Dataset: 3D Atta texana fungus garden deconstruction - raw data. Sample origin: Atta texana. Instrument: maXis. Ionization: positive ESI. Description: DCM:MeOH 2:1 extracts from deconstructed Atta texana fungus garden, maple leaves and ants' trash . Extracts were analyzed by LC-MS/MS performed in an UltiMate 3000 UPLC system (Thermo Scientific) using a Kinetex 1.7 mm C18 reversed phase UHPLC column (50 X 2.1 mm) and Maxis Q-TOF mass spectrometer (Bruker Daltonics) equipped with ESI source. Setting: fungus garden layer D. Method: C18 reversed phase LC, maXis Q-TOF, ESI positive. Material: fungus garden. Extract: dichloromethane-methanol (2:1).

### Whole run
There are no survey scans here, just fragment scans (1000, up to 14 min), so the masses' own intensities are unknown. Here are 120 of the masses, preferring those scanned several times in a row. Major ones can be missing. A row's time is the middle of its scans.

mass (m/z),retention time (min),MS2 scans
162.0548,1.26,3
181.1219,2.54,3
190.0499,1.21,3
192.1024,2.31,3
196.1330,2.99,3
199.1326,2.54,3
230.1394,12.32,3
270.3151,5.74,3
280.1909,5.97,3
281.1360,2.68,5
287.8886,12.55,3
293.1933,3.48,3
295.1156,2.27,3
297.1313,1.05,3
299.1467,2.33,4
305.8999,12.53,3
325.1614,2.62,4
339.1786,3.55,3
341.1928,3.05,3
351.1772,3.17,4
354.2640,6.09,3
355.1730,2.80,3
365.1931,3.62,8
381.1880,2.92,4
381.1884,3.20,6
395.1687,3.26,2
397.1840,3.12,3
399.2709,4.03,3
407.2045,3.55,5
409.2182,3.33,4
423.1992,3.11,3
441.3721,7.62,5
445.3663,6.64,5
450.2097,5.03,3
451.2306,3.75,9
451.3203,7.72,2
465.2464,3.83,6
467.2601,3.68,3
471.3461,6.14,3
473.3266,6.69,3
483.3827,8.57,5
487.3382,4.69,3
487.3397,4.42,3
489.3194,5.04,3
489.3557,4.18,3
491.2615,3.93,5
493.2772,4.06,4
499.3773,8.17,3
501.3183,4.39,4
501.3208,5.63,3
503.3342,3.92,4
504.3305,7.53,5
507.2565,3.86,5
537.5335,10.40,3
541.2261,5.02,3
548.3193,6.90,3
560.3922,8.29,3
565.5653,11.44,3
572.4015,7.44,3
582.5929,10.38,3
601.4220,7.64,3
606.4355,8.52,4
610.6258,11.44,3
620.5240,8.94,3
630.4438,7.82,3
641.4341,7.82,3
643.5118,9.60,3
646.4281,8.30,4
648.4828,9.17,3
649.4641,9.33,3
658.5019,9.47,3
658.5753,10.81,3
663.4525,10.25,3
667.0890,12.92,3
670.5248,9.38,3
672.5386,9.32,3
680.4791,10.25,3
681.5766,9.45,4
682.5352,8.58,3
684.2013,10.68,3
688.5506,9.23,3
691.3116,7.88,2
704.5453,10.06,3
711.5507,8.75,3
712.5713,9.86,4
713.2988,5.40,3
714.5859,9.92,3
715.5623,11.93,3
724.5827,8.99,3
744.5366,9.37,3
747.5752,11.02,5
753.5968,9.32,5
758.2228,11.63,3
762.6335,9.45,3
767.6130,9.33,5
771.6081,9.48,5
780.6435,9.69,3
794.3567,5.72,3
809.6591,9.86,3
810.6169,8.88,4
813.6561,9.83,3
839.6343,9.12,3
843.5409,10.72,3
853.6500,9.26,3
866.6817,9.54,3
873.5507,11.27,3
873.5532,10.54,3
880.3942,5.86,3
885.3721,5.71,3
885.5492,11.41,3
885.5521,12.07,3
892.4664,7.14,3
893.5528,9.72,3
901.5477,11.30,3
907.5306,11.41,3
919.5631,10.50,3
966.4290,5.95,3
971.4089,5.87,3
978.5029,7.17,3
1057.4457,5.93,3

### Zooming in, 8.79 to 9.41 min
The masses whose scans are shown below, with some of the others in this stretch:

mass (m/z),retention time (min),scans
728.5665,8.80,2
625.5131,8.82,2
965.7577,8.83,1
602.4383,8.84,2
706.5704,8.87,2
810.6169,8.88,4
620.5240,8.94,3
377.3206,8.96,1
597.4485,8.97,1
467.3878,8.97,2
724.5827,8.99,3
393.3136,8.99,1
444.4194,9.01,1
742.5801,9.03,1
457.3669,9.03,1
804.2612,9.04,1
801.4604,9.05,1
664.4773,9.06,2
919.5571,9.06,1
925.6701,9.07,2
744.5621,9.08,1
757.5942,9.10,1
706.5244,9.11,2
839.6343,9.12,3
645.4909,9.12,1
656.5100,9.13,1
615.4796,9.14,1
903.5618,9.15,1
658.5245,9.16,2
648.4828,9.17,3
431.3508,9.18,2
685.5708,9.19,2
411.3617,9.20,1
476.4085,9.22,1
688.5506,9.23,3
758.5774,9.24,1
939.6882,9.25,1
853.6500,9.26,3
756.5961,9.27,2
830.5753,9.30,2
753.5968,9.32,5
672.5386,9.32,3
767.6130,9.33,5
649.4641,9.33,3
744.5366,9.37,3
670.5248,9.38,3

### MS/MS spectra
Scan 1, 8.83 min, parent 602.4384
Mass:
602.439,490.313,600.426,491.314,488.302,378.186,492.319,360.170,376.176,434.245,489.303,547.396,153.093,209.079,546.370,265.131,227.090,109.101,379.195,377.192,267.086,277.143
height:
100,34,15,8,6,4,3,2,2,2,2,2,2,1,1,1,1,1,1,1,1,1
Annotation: Best ion formula, uncertain: C34H61NNaO6+. This scan alone may not settle the call.

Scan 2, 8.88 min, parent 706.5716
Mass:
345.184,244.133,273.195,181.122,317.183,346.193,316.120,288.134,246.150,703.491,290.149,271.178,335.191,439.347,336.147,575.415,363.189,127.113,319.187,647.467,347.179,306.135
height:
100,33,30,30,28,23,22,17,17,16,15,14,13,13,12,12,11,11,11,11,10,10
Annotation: Best ion formula, uncertain: C39H81NO7P+. This scan alone may not settle the call.

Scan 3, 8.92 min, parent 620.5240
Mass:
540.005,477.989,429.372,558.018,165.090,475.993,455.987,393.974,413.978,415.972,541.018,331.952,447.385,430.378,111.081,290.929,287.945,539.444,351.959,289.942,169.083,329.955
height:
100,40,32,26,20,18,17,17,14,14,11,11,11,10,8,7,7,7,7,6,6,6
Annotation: Best ion formula, uncertain: C38H70NO5+. Some main peaks are unassigned, so the spectrum may be mixed.

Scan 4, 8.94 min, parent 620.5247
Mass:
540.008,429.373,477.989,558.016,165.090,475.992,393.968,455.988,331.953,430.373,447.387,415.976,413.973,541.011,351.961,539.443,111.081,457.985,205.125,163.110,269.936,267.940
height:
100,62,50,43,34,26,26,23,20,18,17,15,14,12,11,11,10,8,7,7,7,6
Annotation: Best ion formula, uncertain: C38H70NO5+. Some main peaks are unassigned, so the spectrum may be mixed.

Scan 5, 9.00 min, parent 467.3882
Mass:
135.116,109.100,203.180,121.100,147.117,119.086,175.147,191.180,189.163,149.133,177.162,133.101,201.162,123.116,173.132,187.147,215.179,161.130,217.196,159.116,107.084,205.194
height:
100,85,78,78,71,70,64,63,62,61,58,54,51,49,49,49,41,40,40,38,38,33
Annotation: Ion C32H51O2+, likely [M+H]+ of C32H50O2; structure open. Estimated probability 0.85. Likely class: Prenol lipids.
Annotated peaks:
- m/z 217.196 C16H25+
- m/z 215.179 C16H23+
- m/z 205.194 C15H25+
- m/z 203.180 C15H23+
- m/z 191.180 C14H23+
- m/z 187.147 C14H19+
- m/z 175.147 C13H19+
- m/z 173.132 C13H17+
- m/z 159.116 C12H15+
- m/z 149.133 C11H17+
- m/z 147.117 C11H15+
- m/z 135.116 C10H15+
- m/z 133.101 C10H13+
- m/z 119.086 C9H11+

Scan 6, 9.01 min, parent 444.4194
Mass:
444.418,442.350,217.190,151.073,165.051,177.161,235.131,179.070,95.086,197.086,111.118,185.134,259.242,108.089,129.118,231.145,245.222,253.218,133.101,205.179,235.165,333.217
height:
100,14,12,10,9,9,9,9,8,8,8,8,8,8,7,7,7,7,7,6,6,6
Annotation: Best ion formula, uncertain: C30H54NO+. This scan alone may not settle the call.

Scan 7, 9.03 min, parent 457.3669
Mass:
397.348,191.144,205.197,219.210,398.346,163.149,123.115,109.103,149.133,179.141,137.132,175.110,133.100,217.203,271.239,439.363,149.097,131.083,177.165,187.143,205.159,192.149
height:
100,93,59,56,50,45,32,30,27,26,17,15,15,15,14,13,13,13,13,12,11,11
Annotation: Small ions: 163.149 C12H19+, 137.132 C10H17+. No confident formula. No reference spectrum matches.

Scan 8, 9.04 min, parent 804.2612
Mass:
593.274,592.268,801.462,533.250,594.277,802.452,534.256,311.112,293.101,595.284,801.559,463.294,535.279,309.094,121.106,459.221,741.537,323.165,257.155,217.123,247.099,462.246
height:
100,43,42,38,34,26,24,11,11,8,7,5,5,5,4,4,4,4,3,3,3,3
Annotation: Likely siloxane background ion. This scan alone may not settle the call. Estimated probability 0.93.

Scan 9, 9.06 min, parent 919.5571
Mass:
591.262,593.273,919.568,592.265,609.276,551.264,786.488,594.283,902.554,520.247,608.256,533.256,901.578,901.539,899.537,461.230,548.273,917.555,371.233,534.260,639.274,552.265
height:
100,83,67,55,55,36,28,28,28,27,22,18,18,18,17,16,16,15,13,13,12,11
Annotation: Ion C55H75N4O8+, likely [M+H]+ of C55H74N4O8; structure open. This scan alone may not settle the call. Estimated probability 0.71.
Annotated peaks:
- m/z 919.568 precursor
- m/z 902.554 C55H74N4O7+•
- m/z 593.273 C35H37N4O5+
- m/z 592.265 C32H38N3O8+
- m/z 591.262 C35H35N4O5+
- m/z 548.273 C31H38N3O6+
- m/z 534.260 C30H36N3O6+
- m/z 533.256 C33H33N4O3+
- m/z 520.247 C34H34NO4+
- m/z 371.233 C22H31N2O3+

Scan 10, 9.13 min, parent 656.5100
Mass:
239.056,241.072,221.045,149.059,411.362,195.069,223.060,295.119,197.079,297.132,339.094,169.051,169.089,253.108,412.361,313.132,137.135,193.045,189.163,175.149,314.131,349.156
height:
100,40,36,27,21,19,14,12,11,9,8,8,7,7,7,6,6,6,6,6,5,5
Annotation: Best ion formula, uncertain: C37H70NO8+.

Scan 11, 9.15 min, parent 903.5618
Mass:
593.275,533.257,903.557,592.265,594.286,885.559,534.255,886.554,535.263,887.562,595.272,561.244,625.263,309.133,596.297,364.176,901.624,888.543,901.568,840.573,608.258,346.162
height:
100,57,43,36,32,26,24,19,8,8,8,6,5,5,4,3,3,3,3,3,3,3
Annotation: Best ion formula, uncertain: C55H75N4O7+. Estimated probability 0.63.
Annotated peaks:
- m/z 903.557 precursor
- m/z 625.263 C35H37N4O7+
- m/z 595.272 C37H39O7+
- m/z 594.286 C37H40NO6+
- m/z 593.275 C35H37N4O5+
- m/z 592.265 C35H36N4O5+•
- m/z 533.257 C33H33N4O3+

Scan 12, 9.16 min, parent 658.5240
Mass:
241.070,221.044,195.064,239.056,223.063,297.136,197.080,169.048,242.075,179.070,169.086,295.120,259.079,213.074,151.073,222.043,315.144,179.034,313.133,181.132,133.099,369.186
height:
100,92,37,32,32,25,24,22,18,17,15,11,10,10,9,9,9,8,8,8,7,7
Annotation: Best ion formula, uncertain: C37H72NO8+. Estimated probability 0.55.
Annotated peaks:
- m/z 315.144 C15H23O7+
- m/z 241.070 C11H13O6+
- m/z 221.044 C11H9O5+
- m/z 197.080 C10H13O4+
- m/z 195.064 C10H11O4+
- m/z 179.070 C10H11O3+
- m/z 179.034 C9H7O4+
- m/z 169.086 C9H13O3+

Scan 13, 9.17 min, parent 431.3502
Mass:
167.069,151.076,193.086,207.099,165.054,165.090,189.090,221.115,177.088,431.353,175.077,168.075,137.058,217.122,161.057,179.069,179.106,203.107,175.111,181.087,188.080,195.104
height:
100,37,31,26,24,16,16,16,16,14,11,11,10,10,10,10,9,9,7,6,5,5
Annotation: Ion C28H47O3+, likely [M+H]+ of C28H46O3; structure open. Estimated probability 0.72.
Candidates for C28H46O3 [M+H]+, with the chance of each:
- 0.11 CC1=C(C)C2=C(CCC(C)(CCCC(C)CCCC(C)CCCC(C)C)O2)C(=O)C1=O
- 0.06 CC(=CCC1=C(O)C(C)=C(C)C(=O)C1=O)CCCC(C)CCCC(C)CCCC(C)C
- 0.05 Cc1c(O)cc2c(c1C)OC(C)(CCCC(C)CCCC(C)CCCC(C)C)CC2=O
- 0.03 Cc1c(O)cc2c(c1C=O)OC(C)(CCCC(C)CCCC(C)CCCC(C)C)CC2
- 0.75 not listed
Annotated peaks:
- m/z 431.353 precursor
- m/z 217.122 C14H17O2+
- m/z 203.107 C13H15O2+
- m/z 193.086 C11H13O3+
- m/z 179.106 C11H15O2+
- m/z 179.069 C10H11O3+
- m/z 175.111 C12H15O+
- m/z 167.069 C9H11O3+
- m/z 165.054 C9H9O3+
- m/z 151.076 C9H11O2+

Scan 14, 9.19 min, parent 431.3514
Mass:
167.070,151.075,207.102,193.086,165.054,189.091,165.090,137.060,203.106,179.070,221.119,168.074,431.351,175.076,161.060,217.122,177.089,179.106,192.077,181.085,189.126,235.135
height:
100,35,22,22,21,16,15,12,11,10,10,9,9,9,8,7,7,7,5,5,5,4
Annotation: Ion C28H47O3+, likely [M+H]+ of C28H46O3; structure open. Estimated probability 0.72.
Candidates for C28H46O3 [M+H]+, with the chance of each:
- 0.11 CC1=C(C)C2=C(CCC(C)(CCCC(C)CCCC(C)CCCC(C)C)O2)C(=O)C1=O
- 0.06 CC(=CCC1=C(O)C(C)=C(C)C(=O)C1=O)CCCC(C)CCCC(C)CCCC(C)C
- 0.05 Cc1c(O)cc2c(c1C)OC(C)(CCCC(C)CCCC(C)CCCC(C)C)CC2=O
- 0.03 Cc1c(O)cc2c(c1C=O)OC(C)(CCCC(C)CCCC(C)CCCC(C)C)CC2
- 0.75 not listed
Annotated peaks:
- m/z 431.351 precursor
- m/z 217.122 C14H17O2+
- m/z 207.102 C12H15O3+
- m/z 203.106 C13H15O2+
- m/z 193.086 C11H13O3+
- m/z 189.126 C13H17O+
- m/z 189.091 C12H13O2+
- m/z 181.085 C10H13O3+
- m/z 179.106 C11H15O2+
- m/z 179.070 C10H11O3+
- m/z 175.076 C11H11O2+
- m/z 167.070 C9H11O3+
- m/z 165.090 C10H13O2+
- m/z 165.054 C9H9O3+
- m/z 161.060 C10H9O2+
- m/z 151.075 C9H11O2+
- m/z 137.060 C8H9O2+

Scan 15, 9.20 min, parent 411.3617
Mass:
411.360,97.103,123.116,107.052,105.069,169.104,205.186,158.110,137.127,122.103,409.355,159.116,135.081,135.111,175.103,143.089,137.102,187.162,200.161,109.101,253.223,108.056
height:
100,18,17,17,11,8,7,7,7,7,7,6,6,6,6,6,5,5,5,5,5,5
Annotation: Best ion formula, uncertain: C29H47O+. This scan alone may not settle the call.

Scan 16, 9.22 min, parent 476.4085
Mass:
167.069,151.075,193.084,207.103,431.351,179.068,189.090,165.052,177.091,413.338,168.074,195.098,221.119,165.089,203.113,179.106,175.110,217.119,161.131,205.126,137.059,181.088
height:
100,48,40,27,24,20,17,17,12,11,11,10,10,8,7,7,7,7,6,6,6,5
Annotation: Best ion formula, uncertain: C30H54NO3+. This scan alone may not settle the call. Estimated probability 0.81.
Annotated peaks:
- m/z 431.351 C28H47O3+ (loss of C2H7N)
- m/z 189.090 C12H13O2+
- m/z 179.106 C11H15O2+
- m/z 177.091 C11H13O2+
- m/z 167.069 C9H11O3+
- m/z 151.075 C9H11O2+
- m/z 137.059 C8H9O2+

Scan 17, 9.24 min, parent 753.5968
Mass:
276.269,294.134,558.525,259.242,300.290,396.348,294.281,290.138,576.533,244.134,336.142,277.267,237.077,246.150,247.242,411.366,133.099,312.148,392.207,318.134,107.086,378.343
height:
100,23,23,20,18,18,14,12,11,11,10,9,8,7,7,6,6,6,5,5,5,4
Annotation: Tentatively the lipid HexCer 37:4;O2 (C43H77NO8, [M+NH4]+). Estimated probability 0.69.
Annotated peaks:
- m/z 576.533 C37H70NO3+
- m/z 558.525 C37H68NO2+
- m/z 396.348 C24H46NO3+
- m/z 392.207 C21H30NO6+
- m/z 336.142 C17H22NO6+
- m/z 318.134 C17H20NO5+
- m/z 300.290 C18H38NO2+
- m/z 294.134 C15H20NO5+
- m/z 290.138 C16H20NO4+
- m/z 276.269 C19H34N+
- m/z 259.242 C19H31+
- m/z 247.242 C18H31+
- m/z 244.134 C15H18NO2+
- m/z 237.077 C12H13O5+
- m/z 107.086 C8H11+

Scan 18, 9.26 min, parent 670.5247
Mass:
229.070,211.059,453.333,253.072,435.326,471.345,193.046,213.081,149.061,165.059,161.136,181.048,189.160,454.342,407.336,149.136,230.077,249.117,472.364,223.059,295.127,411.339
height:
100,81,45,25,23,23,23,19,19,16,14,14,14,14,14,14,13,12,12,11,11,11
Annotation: Best ion formula, uncertain: C38H72NO8+. This scan alone may not settle the call.

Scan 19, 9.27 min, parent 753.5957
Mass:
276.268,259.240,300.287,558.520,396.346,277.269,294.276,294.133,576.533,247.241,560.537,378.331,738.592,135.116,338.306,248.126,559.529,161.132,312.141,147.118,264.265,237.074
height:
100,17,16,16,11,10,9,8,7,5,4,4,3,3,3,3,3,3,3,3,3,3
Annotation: Probably HexCer 37:4;O2, C43H77NO8, as [M+NH4]+. Estimated probability 0.78.
Annotated peaks:
- m/z 576.533 C37H70NO3+
- m/z 396.346 C24H46NO3+
- m/z 294.133 C15H20NO5+
- m/z 276.268 C19H34N+
- m/z 247.241 C18H31+

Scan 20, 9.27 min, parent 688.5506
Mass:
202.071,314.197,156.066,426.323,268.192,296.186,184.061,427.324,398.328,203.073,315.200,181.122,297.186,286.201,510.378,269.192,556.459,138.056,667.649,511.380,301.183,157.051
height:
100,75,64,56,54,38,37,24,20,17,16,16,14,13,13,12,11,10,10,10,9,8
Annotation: Small ions: 157.051 C8H5N4+, 156.066 C7H10NO3+, 138.056 C7H8NO2+. No confident formula. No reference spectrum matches.

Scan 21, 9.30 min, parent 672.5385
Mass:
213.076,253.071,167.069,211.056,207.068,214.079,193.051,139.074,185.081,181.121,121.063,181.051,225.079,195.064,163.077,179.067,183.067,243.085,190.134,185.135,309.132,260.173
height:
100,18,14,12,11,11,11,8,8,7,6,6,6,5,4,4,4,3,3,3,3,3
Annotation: Best ion formula, uncertain: C38H74NO8+. Estimated probability 0.72.
Annotated peaks:
- m/z 253.071 C12H13O6+
- m/z 213.076 C10H13O5+
- m/z 195.064 C10H11O4+
- m/z 185.081 C9H13O4+
- m/z 181.121 C11H17O2+
- m/z 167.069 C9H11O3+

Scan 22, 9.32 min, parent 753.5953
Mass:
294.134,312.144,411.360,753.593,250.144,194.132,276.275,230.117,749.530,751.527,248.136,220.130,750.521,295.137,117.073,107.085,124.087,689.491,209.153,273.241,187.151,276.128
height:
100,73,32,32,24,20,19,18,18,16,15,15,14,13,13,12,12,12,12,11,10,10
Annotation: Tentatively the lipid HexCer 37:4;O2 (C43H77NO8, [M+NH4]+). This scan alone may not settle the call. Estimated probability 0.69.
Annotated peaks:
- m/z 753.593 precursor
- m/z 411.360 C29H47O+
- m/z 312.144 C15H22NO6+
- m/z 294.134 C15H20NO5+
- m/z 250.144 C14H20NO3+
- m/z 230.117 C14H16NO2+
- m/z 209.153 C13H21O2+
- m/z 107.085 C8H11+

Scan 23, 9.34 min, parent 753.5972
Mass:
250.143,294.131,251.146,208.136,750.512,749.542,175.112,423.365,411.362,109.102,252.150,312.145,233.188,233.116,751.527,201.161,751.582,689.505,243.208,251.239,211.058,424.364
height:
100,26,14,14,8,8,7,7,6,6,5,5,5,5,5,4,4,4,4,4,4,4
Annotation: Tentatively the lipid HexCer 37:4;O2 (C43H77NO8, [M+NH4]+). This scan alone may not settle the call. Estimated probability 0.69.
Annotated peaks:
- m/z 411.362 C29H47O+
- m/z 312.145 C15H22NO6+
- m/z 250.143 C14H20NO3+
- m/z 233.116 C14H17O3+
- m/z 175.112 C12H15O+
- m/z 109.102 C8H13+

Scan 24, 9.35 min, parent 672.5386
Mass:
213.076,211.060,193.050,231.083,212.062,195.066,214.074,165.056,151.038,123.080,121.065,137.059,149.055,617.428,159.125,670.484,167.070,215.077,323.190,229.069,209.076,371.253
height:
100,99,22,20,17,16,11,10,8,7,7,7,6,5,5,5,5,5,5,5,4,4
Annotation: Best ion formula, uncertain: C38H74NO8+. Estimated probability 0.63.
Annotated peaks:
- m/z 213.076 C10H13O5+
- m/z 211.060 C10H11O5+
- m/z 193.050 C10H9O4+
- m/z 167.070 C9H11O3+
- m/z 137.059 C8H9O2+
- m/z 123.080 C8H11O+
- m/z 121.065 C8H9O+

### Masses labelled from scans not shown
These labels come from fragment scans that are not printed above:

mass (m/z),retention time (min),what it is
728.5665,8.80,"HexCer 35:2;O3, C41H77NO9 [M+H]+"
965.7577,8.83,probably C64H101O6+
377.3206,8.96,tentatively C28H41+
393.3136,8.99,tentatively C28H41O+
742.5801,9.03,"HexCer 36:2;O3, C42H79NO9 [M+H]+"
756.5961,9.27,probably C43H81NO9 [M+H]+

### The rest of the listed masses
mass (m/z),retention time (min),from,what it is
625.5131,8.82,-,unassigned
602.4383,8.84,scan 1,tentatively C34H61NNaO6+
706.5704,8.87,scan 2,tentatively C39H81NO7P+
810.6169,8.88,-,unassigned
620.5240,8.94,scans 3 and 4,tentatively C38H70NO5+ (the spectrum may be mixed)
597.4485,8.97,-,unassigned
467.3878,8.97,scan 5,probably C32H50O2 [M+H]+
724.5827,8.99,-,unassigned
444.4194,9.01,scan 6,tentatively C30H54NO+
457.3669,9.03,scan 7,unassigned
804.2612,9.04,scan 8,probably a siloxane background ion
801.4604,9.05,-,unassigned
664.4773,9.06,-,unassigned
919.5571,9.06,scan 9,probably C55H74N4O8 [M+H]+
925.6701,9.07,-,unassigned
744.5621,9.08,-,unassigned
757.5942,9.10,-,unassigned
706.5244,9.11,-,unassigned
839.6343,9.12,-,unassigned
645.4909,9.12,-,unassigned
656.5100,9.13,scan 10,tentatively C37H70NO8+
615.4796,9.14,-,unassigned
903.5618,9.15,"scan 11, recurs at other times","tentatively C55H75N4O7+ (perhaps background, or a peak's tail)"
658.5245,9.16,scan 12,tentatively C37H72NO8+
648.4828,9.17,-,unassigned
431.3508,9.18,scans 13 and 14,probably C28H46O3 [M+H]+
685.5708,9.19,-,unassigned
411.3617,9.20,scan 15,tentatively C29H47O+
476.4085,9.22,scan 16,tentatively C30H54NO3+
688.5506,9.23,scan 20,unassigned
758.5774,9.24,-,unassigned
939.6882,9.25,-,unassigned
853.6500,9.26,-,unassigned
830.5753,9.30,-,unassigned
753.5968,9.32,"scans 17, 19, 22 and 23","likely HexCer 37:4;O2, C43H77NO8 [M+NH4]+"
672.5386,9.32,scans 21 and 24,tentatively C38H74NO8+
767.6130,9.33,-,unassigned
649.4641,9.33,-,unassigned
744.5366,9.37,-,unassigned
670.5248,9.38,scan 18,tentatively C38H72NO8+